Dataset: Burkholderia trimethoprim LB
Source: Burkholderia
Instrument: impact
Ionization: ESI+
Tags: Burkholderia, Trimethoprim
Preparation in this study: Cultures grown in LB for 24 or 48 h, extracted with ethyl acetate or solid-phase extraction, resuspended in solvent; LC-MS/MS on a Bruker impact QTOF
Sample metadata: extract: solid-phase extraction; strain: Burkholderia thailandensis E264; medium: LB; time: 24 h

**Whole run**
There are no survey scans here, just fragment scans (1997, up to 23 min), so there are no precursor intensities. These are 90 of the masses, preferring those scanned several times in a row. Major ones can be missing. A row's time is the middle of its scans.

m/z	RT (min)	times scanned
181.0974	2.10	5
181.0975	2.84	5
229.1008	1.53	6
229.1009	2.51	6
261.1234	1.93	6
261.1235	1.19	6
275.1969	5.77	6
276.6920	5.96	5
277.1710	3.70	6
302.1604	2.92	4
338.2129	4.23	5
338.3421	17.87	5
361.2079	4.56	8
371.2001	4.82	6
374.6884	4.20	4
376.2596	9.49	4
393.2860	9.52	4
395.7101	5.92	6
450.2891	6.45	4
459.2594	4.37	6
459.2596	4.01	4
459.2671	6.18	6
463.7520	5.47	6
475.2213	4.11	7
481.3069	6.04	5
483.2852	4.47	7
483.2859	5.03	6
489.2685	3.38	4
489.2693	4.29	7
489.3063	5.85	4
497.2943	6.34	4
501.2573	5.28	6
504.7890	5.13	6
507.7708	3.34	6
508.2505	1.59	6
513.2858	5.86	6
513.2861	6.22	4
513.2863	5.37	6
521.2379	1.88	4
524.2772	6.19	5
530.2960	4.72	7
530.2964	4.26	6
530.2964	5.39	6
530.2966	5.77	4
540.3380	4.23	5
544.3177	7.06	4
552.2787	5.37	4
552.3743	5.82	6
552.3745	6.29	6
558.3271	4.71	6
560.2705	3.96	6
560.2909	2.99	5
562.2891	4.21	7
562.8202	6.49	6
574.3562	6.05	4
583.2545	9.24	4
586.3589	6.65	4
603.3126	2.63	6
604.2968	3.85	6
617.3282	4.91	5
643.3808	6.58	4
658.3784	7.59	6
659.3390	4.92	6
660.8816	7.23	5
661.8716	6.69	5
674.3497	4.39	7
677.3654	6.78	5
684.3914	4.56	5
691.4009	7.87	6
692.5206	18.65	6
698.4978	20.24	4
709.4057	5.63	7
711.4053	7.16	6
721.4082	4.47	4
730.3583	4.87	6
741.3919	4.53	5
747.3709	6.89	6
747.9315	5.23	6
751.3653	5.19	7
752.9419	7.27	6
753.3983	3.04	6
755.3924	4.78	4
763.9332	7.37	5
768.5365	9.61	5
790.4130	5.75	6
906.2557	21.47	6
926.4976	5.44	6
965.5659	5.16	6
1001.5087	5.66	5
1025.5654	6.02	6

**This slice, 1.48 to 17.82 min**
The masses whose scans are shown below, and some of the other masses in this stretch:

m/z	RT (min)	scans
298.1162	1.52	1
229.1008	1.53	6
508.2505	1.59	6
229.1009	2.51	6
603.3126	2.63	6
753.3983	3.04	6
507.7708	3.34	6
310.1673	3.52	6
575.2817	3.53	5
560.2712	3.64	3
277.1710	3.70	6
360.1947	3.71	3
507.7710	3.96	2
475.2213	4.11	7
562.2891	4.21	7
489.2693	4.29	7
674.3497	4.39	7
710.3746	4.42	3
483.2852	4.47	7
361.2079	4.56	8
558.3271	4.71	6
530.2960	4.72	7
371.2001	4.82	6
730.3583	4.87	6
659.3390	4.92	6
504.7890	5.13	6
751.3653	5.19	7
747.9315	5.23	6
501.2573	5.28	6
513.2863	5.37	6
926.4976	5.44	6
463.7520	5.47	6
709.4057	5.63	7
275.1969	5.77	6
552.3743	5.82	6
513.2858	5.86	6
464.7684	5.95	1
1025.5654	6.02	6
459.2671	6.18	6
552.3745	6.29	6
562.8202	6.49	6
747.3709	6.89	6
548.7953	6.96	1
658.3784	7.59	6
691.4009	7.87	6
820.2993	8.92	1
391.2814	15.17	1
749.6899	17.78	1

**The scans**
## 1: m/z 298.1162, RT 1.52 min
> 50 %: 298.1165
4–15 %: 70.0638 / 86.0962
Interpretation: Ion formula C14H17N3NaO3+; adduct and structure open. Another ion of the same compound would help confirm this.

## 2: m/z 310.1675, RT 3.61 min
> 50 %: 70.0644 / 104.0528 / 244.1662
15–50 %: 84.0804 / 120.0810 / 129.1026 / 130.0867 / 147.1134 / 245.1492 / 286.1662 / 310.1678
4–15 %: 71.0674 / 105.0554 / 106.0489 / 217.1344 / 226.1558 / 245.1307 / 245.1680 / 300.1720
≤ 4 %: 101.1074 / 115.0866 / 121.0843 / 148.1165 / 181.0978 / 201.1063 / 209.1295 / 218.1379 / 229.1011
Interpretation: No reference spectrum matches. No formula scored well. Low-mass fragments fit 130.0867 C6H12NO2+, 129.1026 C6H13N2O+, 84.0804 C5H10N+. Possible markers: 84.0804 (lysine or pipecolate immonium).

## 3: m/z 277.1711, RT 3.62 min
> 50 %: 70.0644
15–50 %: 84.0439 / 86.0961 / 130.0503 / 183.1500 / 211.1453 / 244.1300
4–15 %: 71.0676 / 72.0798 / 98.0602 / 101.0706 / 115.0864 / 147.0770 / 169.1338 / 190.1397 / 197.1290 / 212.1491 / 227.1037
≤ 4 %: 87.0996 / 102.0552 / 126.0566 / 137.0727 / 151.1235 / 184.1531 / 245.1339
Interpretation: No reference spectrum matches. No formula scored well. Low-mass fragments fit 169.1338 C9H17N2O+, 115.0864 C5H11N2O+, 98.0602 C5H8NO+, 86.0961 C5H12N+. Possible markers: 86.0961 (leucine or isoleucine immonium).

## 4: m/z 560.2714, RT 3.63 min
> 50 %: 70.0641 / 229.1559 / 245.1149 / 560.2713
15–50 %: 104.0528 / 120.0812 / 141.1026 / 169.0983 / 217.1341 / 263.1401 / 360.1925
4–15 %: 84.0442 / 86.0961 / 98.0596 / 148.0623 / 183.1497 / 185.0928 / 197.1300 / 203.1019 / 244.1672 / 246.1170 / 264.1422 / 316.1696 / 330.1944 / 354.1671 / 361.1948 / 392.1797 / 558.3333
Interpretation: Ion formula C27H38N5O8+; adduct and structure open. Confidence 0.90.
Peak formulas, by exact mass: 560.2713: precursor; 392.1797: C14H26N5O8+; 360.1925: C19H26N3O4+; 354.1671: C16H24N3O6+; 316.1696: C22H22NO+; 263.1401: C14H19N2O3+; 229.1559: C11H21N2O3+; 217.1341: C13H17N2O+; 185.0928: C8H13N2O3+; 169.0983: C8H13N2O2+; 148.0623: C6H6N5+; 141.1026: C7H13N2O+; 98.0596: C5H8NO+; 86.0961: C5H12N+; 84.0442: C4H6NO+

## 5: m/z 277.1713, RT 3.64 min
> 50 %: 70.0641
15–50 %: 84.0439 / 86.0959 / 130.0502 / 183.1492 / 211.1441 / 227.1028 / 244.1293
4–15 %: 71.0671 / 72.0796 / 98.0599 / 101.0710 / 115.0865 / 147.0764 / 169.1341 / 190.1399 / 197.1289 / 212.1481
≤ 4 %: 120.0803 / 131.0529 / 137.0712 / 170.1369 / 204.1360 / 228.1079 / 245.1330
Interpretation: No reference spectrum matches. No formula scored well. Low-mass fragments fit 169.1341 C9H17N2O+, 86.0959 C5H12N+. Possible markers: 86.0959 (leucine or isoleucine immonium).

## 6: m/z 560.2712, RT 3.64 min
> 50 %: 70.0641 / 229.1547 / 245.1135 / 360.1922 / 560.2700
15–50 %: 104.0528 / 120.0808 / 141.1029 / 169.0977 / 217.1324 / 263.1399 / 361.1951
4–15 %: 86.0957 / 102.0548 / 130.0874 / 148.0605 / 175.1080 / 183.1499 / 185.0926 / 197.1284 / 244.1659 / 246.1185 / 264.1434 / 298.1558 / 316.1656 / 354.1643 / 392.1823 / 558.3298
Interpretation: [M+H]+ of C27H37N5O8; probably CC(N)C(=O)N1CCCC1C(=O)NC(Cc1ccccc1)C(=O)N1CCCC1C(=O)NC(CCC(=O)O)C(=O)O or a near isomer. Confidence 0.73.
Peak formulas, by exact mass: 560.2700: precursor; 392.1823: C19H26N3O6+; 360.1922: C19H26N3O4+; 316.1656: C17H22N3O3+; 298.1558: C17H20N3O2+; 263.1399: C14H19N2O3+; 245.1135: C10H17N2O5+; 244.1659: C11H22N3O3+; 229.1547: C11H21N2O3+; 217.1324: C11H15N5+•; 197.1284: C10H17N2O2+; 185.0926: C8H13N2O3+; 175.1080: C7H15N2O3+; 169.0977: C8H13N2O2+; 148.0605: C5H10NO4+; 141.1029: C7H13N2O+; 130.0874: C6H12NO2+; 102.0548: C4H8NO2+; 86.0957: C5H12N+

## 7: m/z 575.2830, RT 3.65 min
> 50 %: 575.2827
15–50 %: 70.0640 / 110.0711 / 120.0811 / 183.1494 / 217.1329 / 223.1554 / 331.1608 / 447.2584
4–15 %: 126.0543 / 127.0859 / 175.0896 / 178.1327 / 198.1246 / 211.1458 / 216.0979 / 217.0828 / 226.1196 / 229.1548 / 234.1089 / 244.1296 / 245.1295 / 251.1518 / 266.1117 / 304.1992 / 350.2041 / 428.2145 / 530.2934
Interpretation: Likely formula C27H38N6O8 ([M+H]+, ion C27H39N6O8+). Confidence 0.71.
Chance of each structure for C27H38N6O8 [M+H]+: NC(=O)CCC(NC(=O)C1CCCN1C(=O)C1CCCN1C(=O)C(N)Cc1ccccc1)C(=O)NC(CO)C(=O)O 48%; none of these 52%
Peak formulas, by exact mass: 575.2827: precursor; 428.2145: C18H30N5O7+; 350.2041: C13H28N5O6+; 331.1608: C13H23N4O6+; 304.1992: C12H26N5O4+; 245.1295: C14H17N2O2+; 244.1296: C10H18N3O4+; 234.1089: C8H16N3O5+; 229.1548: C11H21N2O3+; 226.1196: C10H16N3O3+; 217.1329: C11H15N5+•; 216.0979: C8H14N3O4+; 198.1246: C9H16N3O2+; 110.0711: C5H8N3+

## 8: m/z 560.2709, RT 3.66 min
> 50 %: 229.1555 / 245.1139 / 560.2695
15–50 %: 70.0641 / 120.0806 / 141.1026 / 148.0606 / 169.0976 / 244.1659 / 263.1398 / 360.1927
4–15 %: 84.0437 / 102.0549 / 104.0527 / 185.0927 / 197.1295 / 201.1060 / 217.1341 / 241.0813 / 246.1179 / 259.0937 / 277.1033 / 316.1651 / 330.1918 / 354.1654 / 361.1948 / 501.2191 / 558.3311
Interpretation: Tentatively CC(N)C(=O)N1CCCC1C(=O)NC(Cc1ccccc1)C(=O)N1CCCC1C(=O)NC(CCC(=O)O)C(=O)O or a related isomer (C27H37N5O8, [M+H]+). This scan alone may not settle the call. Confidence 0.69.
Peak formulas, by exact mass: 560.2695: precursor; 360.1927: C19H26N3O4+; 354.1654: C16H24N3O6+; 316.1651: C17H22N3O3+; 277.1033: C10H17N2O7+; 263.1398: C14H19N2O3+; 259.0937: C10H15N2O6+; 245.1139: C10H17N2O5+; 244.1659: C11H22N3O3+; 229.1555: C11H21N2O3+; 217.1341: C13H17N2O+; 197.1295: C10H17N2O2+; 185.0927: C8H13N2O3+; 169.0976: C8H13N2O2+; 148.0606: C5H10NO4+; 141.1026: C7H13N2O+; 102.0549: C4H8NO2+; 84.0437: C4H6NO+

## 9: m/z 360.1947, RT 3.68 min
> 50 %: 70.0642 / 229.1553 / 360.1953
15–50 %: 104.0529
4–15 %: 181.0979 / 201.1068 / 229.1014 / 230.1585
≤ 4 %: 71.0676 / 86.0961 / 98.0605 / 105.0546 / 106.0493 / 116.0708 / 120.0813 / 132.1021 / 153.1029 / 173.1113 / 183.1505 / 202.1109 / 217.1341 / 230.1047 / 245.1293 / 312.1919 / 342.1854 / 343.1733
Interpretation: Likely formula C16H29N3O4S ([M+H]+, ion C16H30N3O4S+). Confidence 0.89. Class: Carboxylic acids and derivatives.
Chance of each structure for C16H29N3O4S [M+H]+: Met-Pro-Leu, CSCCC(N)C(=O)N1CCCC1C(=O)NC(CC(C)C)C(=O)O 20%; Met-Pro-Ile, CCC(C)C(NC(=O)C1CCCN1C(=O)C(N)CCSC)C(=O)O 17%; none of these 63%
Peak formulas, by exact mass: 360.1953: precursor; 229.1553: C11H21N2O3+; 229.1014: C10H17N2O2S+; 201.1068: C9H17N2OS+; 181.0979: C9H13N2O2+; 104.0529: C4H10NS+

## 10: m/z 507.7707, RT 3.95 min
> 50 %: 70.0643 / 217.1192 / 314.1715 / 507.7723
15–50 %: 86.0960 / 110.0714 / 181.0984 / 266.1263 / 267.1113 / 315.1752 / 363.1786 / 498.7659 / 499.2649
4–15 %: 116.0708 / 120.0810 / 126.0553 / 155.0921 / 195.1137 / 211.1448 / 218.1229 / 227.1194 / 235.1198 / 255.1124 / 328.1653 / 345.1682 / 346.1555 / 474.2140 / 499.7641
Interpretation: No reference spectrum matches. No formula scored well. Low-mass fragments fit 126.0553 C6H8NO2+, 116.0708 C5H10NO2+, 110.0714 C5H8N3+, 86.0960 C5H12N+. Possible markers: 110.0714 (histidine immonium), 86.0960 (leucine or isoleucine immonium).

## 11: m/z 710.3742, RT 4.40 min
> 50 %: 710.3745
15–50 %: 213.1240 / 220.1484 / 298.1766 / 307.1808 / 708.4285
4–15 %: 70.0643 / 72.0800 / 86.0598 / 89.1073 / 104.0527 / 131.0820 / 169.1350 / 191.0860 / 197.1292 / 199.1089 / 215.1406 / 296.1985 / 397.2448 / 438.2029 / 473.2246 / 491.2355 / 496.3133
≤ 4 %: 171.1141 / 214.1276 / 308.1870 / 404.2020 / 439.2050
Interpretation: Best ion formula, uncertain: C29H56N7O11S+. Confidence 0.51.
Peak formulas, by exact mass: 710.3745: precursor; 491.2355: C20H35N4O10+; 473.2246: C20H33N4O9+; 438.2029: C16H32N5O7S+; 298.1766: C14H24N3O4+; 220.1484: C9H22N3OS+; 213.1240: C10H17N2O3+; 199.1089: C9H15N2O3+; 197.1292: C10H17N2O2+; 171.1141: C8H15N2O2+; 131.0820: C5H11N2O2+; 104.0527: C4H10NS+; 89.1073: C4H13N2+; 86.0598: C4H8NO+; 72.0800: C4H10N+; 70.0643: C4H8N+

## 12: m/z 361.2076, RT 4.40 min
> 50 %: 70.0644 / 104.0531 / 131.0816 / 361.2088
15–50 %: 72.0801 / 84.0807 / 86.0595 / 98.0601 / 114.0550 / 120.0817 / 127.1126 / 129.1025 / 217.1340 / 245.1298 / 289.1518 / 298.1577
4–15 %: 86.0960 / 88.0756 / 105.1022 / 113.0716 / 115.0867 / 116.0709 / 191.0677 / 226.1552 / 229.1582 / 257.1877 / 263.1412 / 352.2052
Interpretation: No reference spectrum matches. No formula scored well. Low-mass fragments fit 131.0816 C5H11N2O2+, 129.1025 C6H13N2O+, 127.1126 C8H15O+, 116.0709 C5H10NO2+, 115.0867 C5H11N2O+, 114.0550 C5H8NO2+, 113.0716 C5H9N2O+, 105.1022 C4H13N2O+, 98.0601 C5H8NO+, 88.0756 C4H10NO+, 86.0960 C5H12N+, 86.0595 C4H8NO+, 84.0807 C5H10N+. Possible markers: 84.0807 (lysine or pipecolate immonium).

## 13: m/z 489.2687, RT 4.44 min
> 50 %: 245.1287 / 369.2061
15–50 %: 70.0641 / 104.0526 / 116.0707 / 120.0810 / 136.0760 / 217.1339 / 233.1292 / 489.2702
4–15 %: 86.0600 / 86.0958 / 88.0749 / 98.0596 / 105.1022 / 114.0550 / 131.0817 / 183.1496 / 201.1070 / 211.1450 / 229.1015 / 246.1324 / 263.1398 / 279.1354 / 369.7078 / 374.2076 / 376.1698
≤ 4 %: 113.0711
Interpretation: Best ion formula, uncertain: C25H37N4O6+. This scan alone may not settle the call. Confidence 0.67.
Chance of each structure for C25H36N4O6 [M+H]+: CC(C)CC(N)C(=O)N1CCCC1C(=O)NC(Cc1ccc(O)cc1)C(=O)N1CCCC1C(=O)O 13%; none of these 87%
Peak formulas, by exact mass: 489.2702: precursor; 374.2076: C20H28N3O4+; 369.2061: C23H29O4+; 279.1354: C14H19N2O4+; 263.1398: C14H19N2O3+; 245.1287: C14H17N2O2+; 233.1292: C13H17N2O2+; 229.1015: C18H13+; 217.1339: C13H17N2O+; 211.1450: C11H19N2O2+; 136.0760: C8H10NO+; 131.0817: C5H11N2O2+; 116.0707: C5H10NO2+; 114.0550: C5H8NO2+; 105.1022: C4H13N2O+; 98.0596: C5H8NO+; 86.0958: C5H12N+; 86.0600: C4H8NO+

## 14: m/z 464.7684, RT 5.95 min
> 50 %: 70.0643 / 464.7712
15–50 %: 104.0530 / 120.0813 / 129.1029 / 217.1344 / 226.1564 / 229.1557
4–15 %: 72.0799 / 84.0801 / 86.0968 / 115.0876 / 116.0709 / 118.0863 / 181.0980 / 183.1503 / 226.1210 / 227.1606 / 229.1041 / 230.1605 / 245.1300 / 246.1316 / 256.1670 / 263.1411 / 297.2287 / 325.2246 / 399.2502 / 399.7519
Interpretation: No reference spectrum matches. No formula scored well. Low-mass fragments fit 129.1029 C6H13N2O+, 118.0863 C5H12NO2+, 116.0709 C5H10NO2+, 86.0968 C5H12N+. Possible markers: 86.0968 (leucine or isoleucine immonium).

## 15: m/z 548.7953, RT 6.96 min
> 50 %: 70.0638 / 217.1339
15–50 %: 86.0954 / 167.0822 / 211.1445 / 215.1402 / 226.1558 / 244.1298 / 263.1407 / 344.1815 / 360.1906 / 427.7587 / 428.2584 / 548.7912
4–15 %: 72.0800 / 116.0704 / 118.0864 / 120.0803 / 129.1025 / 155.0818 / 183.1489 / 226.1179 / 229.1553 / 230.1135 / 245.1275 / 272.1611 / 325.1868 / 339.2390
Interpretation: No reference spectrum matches. No formula scored well. Low-mass fragments fit 167.0822 C8H11N2O2+, 155.0818 C7H11N2O2+, 129.1025 C6H13N2O+, 118.0864 C5H12NO2+, 116.0704 C5H10NO2+.

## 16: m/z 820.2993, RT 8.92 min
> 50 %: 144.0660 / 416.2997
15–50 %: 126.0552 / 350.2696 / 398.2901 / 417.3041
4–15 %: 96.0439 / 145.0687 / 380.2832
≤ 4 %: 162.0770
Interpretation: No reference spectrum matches. No formula scored well. Low-mass fragments fit 144.0660 C6H10NO3+, 126.0552 C6H8NO2+.

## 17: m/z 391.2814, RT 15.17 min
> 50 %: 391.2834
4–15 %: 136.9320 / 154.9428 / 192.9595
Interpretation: Best ion formula, uncertain: C22H40NaO4+.

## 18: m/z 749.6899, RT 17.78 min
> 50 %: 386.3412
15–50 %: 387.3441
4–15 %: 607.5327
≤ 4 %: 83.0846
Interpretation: Likely formula C24H45NO ([2M+Na]+, ion C48H90N2NaO2+). Another ion of the same compound would help confirm this. Confidence 0.78.
Peak formulas, by exact mass: 607.5327: C39H70NNaO2+•

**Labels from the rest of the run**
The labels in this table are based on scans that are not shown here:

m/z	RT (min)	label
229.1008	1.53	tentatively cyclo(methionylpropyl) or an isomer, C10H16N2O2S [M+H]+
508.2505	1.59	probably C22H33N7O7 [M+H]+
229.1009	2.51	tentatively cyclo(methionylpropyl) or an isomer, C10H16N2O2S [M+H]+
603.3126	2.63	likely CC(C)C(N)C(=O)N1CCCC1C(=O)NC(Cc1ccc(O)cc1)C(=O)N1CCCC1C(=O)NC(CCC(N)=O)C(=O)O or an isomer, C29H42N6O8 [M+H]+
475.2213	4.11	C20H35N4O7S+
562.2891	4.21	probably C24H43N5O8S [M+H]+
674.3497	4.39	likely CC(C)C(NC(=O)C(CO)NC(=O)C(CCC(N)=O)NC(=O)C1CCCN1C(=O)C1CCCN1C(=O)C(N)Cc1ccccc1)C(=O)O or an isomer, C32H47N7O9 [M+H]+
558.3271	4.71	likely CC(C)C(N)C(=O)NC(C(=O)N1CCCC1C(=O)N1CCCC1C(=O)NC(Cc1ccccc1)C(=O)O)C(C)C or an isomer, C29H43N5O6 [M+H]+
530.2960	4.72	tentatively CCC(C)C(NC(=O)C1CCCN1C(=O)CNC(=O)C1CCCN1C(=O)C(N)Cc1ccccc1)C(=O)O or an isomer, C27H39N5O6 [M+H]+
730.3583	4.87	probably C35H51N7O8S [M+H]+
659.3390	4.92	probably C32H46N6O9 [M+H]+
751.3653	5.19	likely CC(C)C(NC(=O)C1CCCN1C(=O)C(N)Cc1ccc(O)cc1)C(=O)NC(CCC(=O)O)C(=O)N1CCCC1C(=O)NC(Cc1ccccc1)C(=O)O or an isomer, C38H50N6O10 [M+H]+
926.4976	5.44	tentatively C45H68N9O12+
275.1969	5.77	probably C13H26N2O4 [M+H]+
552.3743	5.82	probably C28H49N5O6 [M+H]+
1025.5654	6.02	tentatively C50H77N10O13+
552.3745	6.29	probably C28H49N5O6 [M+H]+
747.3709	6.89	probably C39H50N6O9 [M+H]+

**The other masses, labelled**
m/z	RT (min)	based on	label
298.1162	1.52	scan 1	probably C14H17N3NaO3+
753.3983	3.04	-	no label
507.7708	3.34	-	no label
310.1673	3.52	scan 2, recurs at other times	no label (perhaps background, or a peak's tail)
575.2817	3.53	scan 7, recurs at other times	probably C27H38N6O8 [M+H]+ (perhaps background, or a peak's tail)
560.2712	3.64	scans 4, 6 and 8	likely CC(N)C(=O)N1CCCC1C(=O)NC(Cc1ccccc1)C(=O)N1CCCC1C(=O)NC(CCC(=O)O)C(=O)O or an isomer, C27H37N5O8 [M+H]+
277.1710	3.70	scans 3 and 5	no label
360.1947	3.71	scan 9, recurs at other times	probably C16H29N3O4S [M+H]+ (perhaps background, or a peak's tail)
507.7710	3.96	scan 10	no label
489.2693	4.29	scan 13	tentatively C25H37N4O6+
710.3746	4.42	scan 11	tentatively C29H56N7O11S+
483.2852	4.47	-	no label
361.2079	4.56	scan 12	no label
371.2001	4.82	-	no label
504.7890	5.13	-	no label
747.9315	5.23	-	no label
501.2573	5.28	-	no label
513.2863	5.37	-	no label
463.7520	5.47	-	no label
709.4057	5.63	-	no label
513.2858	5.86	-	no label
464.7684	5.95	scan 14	no label
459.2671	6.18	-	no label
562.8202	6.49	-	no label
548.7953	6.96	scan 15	no label
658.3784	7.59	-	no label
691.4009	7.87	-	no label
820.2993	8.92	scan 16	no label
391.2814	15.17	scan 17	tentatively C22H40NaO4+
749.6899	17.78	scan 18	probably C24H45NO [2M+Na]+